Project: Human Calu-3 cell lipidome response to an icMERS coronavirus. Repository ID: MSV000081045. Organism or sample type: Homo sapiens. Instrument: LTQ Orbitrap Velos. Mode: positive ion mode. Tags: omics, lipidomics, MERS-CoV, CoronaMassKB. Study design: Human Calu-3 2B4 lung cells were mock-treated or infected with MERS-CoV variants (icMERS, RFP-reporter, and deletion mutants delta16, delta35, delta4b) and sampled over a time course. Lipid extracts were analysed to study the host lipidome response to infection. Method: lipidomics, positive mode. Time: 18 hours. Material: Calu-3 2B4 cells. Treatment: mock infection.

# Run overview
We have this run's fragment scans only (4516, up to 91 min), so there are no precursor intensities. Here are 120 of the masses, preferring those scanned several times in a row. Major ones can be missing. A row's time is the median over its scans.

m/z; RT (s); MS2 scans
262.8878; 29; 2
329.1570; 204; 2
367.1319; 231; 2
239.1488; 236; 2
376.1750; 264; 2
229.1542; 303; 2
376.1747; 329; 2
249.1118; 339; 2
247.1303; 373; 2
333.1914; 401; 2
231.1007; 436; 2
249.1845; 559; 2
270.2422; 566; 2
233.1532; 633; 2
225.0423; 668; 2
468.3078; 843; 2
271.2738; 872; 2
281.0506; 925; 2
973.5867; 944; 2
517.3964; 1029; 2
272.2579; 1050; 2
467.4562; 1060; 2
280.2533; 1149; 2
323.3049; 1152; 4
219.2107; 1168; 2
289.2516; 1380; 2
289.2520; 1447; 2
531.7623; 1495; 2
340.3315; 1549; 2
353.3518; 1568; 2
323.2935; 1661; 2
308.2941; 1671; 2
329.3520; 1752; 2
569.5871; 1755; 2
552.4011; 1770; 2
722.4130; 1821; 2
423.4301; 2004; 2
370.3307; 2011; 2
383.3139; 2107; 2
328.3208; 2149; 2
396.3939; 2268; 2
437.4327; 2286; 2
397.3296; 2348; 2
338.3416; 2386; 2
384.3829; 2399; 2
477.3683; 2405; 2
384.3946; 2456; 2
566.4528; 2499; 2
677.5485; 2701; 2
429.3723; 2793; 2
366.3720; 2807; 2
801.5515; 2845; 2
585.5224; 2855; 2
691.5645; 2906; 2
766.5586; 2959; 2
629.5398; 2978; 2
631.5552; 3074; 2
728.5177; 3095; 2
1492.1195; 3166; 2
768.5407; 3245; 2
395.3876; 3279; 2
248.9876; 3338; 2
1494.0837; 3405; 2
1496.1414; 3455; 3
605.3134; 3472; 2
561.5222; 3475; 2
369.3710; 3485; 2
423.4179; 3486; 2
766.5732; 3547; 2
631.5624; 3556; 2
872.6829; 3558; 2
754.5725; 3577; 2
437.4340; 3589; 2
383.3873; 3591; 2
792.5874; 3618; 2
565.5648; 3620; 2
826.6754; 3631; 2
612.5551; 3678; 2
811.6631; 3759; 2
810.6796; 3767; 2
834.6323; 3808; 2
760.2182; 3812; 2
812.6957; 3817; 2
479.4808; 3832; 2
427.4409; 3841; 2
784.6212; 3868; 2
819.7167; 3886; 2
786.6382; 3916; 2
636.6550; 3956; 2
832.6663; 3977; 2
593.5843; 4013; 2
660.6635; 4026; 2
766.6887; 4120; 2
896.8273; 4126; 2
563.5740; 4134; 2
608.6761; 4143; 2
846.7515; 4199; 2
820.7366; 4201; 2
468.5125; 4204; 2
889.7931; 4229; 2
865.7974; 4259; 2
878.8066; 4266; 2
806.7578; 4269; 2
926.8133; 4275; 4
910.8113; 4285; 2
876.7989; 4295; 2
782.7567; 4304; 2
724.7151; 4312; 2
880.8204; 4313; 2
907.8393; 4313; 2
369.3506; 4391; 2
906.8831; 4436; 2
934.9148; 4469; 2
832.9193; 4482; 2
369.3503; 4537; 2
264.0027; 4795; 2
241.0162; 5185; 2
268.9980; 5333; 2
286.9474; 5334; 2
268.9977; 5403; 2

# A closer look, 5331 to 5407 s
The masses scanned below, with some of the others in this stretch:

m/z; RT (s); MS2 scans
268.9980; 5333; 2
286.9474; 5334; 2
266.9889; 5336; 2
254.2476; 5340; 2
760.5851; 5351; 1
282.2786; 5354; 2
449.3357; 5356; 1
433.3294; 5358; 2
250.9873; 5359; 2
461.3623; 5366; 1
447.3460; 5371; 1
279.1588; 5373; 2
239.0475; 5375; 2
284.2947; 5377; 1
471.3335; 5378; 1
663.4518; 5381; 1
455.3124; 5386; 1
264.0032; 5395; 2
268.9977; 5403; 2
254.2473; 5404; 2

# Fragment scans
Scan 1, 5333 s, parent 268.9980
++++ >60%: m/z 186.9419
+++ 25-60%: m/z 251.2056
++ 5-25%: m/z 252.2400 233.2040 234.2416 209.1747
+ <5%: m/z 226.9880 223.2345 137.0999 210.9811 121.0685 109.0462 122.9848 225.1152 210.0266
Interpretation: Likely salt cluster ion: C6H9O6Na4+. This scan alone may not settle the call.

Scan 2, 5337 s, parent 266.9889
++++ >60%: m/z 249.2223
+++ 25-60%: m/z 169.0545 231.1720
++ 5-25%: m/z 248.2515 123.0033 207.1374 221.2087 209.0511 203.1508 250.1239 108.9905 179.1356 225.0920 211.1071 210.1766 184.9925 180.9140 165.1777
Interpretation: Reads as inorganic or metal-containing ion. This scan alone may not settle the call.

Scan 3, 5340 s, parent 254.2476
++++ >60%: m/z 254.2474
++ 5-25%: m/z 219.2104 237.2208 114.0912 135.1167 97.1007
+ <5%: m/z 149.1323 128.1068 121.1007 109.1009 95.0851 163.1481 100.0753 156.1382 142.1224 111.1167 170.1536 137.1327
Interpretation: Composition C16H32NO+; not identified further. Likely class: Fatty Acyls.
Fragment ions: 254.2474 = C16H32NO+ (precursor); 237.2208 = C16H29O+ (loss of NH3); 219.2104 = C16H27+ (loss of H2O + NH3); 170.1536 = C10H20NO+ (loss of C6H12); 156.1382 = C9H18NO+ (loss of C7H14); 142.1224 = C8H16NO+; 137.1327 = C10H17+; 135.1167 = C10H15+; 128.1068 = C7H14NO+; 121.1007 = C9H13+; 114.0912 = C6H12NO+; 111.1167 = C8H15+; 109.1009 = C8H13+; 100.0753 = C5H10NO+; 97.1007 = C7H13+; 95.0851 = C7H11+

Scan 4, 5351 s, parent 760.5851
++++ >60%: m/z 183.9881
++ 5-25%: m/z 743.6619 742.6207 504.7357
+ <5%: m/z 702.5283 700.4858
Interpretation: Tentative composition C42H83NO8P+.

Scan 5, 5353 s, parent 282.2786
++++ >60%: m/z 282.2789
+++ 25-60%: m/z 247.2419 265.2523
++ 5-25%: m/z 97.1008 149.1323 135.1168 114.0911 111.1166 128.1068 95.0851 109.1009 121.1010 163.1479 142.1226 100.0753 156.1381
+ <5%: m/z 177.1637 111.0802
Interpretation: [M+H]+ of FA 18:1 amide, C18H35NO; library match, given at the level the spectrum supports.
Fragment ions: 282.2789 = C18H36NO+ (precursor); 265.2523 = C18H33O+ (loss of NH3); 247.2419 = C18H31+ (loss of H2O + NH3); 156.1381 = C9H18NO+; 149.1323 = C11H17+; 142.1226 = C8H16NO+; 135.1168 = C10H15+; 128.1068 = C7H14NO+; 121.1010 = C9H13+; 114.0911 = C6H12NO+; 111.1166 = C8H15+; 111.0802 = C7H11O+; 109.1009 = C8H13+; 100.0753 = C5H10NO+; 97.1008 = C7H13+; 95.0851 = C7H11+

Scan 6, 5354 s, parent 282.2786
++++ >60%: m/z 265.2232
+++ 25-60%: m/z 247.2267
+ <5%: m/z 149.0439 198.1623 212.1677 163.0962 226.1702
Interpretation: Tentative composition C18H36NO+. Much of the strong signal is not assigned to this ion.

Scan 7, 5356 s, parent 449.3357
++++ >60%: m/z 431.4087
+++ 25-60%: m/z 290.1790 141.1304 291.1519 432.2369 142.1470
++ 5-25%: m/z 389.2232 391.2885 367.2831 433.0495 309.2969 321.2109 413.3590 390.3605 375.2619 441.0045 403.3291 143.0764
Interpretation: Tentative composition C26H45N2O4+. This scan alone may not settle the call.

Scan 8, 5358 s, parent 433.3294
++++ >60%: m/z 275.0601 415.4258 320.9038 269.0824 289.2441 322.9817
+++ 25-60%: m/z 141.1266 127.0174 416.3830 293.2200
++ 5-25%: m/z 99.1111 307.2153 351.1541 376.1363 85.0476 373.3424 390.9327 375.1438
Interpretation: Tentative composition C27H45O4+. Much of the strong signal is not assigned to this ion.

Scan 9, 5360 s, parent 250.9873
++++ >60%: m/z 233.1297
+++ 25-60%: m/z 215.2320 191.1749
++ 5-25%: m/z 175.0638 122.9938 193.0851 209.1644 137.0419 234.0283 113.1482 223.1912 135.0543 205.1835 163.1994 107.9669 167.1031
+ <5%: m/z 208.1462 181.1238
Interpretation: Reads as inorganic or metal-containing ion. This scan alone may not settle the call.

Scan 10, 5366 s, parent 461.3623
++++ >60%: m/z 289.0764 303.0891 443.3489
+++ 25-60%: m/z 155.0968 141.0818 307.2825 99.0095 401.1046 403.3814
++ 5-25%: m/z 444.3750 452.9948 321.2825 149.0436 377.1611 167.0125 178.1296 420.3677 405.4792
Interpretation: Tentative composition C29H49O4+. This scan alone may not settle the call. Much of the strong signal is not assigned to this ion.

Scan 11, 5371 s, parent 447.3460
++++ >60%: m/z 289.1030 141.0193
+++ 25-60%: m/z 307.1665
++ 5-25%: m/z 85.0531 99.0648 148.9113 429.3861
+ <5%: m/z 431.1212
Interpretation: Tentative composition C28H47O4+. This scan alone may not settle the call. Much of the strong signal is not assigned to this ion.

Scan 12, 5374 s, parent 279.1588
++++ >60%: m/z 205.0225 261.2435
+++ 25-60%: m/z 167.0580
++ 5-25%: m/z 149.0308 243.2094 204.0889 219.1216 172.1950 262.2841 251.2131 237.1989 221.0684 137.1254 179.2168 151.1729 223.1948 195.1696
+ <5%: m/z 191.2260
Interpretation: Tentative composition C16H23O4+. This scan alone may not settle the call. Much of the strong signal is not assigned to this ion.

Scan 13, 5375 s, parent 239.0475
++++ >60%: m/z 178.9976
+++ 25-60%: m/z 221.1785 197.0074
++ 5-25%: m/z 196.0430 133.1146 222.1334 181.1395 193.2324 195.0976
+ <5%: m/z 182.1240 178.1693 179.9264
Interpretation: Reads as inorganic or metal-containing ion. This scan alone may not settle the call.

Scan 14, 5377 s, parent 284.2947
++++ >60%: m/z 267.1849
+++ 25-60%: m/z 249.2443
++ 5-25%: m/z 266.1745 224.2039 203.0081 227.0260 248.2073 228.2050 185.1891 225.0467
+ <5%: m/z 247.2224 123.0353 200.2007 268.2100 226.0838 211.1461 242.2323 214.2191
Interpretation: Tentative composition C18H38NO+.

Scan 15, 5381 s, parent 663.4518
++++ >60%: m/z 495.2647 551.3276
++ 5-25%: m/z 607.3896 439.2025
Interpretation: [M+H]+ of C42H63O4P; best candidate, uncertain: Tris(2,4-di-tert-butylphenyl)phosphate, CC(C)(C)c1ccc(OP(=O)(Oc2ccc(C(C)(C)C)cc2C(C)(C)C)Oc2ccc(C(C)(C)C)cc2C(C)(C)C)c(C(C)(C)C)c1. Likely class: Organic phosphoric acids and derivatives.
Ranked candidates for C42H63O4P [M+H]+: Tris(2,4-di-tert-butylphenyl)phosphate, CC(C)(C)c1ccc(OP(=O)(Oc2ccc(C(C)(C)C)cc2C(C)(C)C)Oc2ccc(C(C)(C)C)cc2C(C)(C)C)c(C(C)(C)C)c1, p=0.54; tris(3,5-ditert-butylphenyl) phosphate, CC(C)(C)c1cc(OP(=O)(Oc2cc(C(C)(C)C)cc(C(C)(C)C)c2)Oc2cc(C(C)(C)C)cc(C(C)(C)C)c2)cc(C(C)(C)C)c1, p=0.04; none of these, p=0.42
Fragment ions: 607.3896 = C38H56O4P+ (loss of C4H8); 551.3276 = C34H48O4P+; 495.2647 = C30H40O4P+; 439.2025 = C26H32O4P+

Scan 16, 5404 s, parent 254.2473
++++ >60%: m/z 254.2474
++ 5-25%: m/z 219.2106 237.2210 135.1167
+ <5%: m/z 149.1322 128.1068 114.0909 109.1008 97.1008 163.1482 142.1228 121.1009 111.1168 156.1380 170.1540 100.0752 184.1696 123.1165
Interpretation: C16H32NO+; most likely C16H31NO as [M+H]+. No structure assigned. Likely class: Fatty Acyls.
Fragment ions: 254.2474 = C16H32NO+ (precursor); 237.2210 = C16H29O+ (loss of NH3); 219.2106 = C16H27+ (loss of H2O + NH3); 184.1696 = C11H22NO+ (loss of C5H10); 170.1540 = C10H20NO+ (loss of C6H12); 156.1380 = C9H18NO+ (loss of C7H14); 142.1228 = C8H16NO+; 135.1167 = C10H15+; 128.1068 = C7H14NO+; 123.1165 = C9H15+; 121.1009 = C9H13+; 114.0909 = C6H12NO+; 111.1168 = C8H15+; 109.1008 = C8H13+; 100.0752 = C5H10NO+; 97.1008 = C7H13+

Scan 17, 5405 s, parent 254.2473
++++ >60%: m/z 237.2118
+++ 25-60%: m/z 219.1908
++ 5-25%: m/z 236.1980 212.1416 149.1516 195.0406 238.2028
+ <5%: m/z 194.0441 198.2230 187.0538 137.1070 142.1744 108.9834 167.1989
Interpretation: Composition C16H32NO+; not identified further. This scan alone may not settle the call. Much of the strong signal is not assigned to this ion.

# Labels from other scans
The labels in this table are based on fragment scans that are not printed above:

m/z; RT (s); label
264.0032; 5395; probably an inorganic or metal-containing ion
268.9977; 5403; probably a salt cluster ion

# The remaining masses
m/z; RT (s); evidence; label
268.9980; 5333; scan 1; probably a salt cluster ion
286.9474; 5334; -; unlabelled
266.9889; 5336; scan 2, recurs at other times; probably an inorganic or metal-containing ion (perhaps background, or a peak's tail)
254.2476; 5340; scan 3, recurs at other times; C16H32NO+ (perhaps background, or a peak's tail)
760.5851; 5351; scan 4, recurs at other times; tentatively C42H83NO8P+ (perhaps background, or a peak's tail)
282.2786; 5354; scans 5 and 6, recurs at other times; putatively FA 18:1 amide, C18H35NO [M+H]+, usually a lab contaminant (perhaps background, or a peak's tail)
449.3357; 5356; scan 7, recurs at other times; tentatively C26H45N2O4+ (perhaps background, or a peak's tail)
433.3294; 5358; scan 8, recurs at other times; tentatively C27H45O4+ (the spectrum may be mixed) (perhaps background, or a peak's tail)
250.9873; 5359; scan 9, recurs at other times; probably an inorganic or metal-containing ion (perhaps background, or a peak's tail)
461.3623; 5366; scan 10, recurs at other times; tentatively C29H49O4+ (the spectrum may be mixed) (perhaps background, or a peak's tail)
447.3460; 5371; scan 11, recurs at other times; tentatively C28H47O4+ (the spectrum may be mixed) (perhaps background, or a peak's tail)
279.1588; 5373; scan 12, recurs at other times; tentatively C16H23O4+ (the spectrum may be mixed) (perhaps background, or a peak's tail)
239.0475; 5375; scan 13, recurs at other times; probably an inorganic or metal-containing ion (perhaps background, or a peak's tail)
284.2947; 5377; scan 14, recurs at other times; tentatively C18H38NO+ (perhaps background, or a peak's tail)
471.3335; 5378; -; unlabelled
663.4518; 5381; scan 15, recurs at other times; tentatively Tris(2,4-di-tert-butylphenyl)phosphate, C42H63O4P [M+H]+, usually a lab contaminant (perhaps background, or a peak's tail)
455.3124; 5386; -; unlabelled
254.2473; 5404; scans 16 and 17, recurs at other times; probably C16H31NO [M+H]+ (perhaps background, or a peak's tail)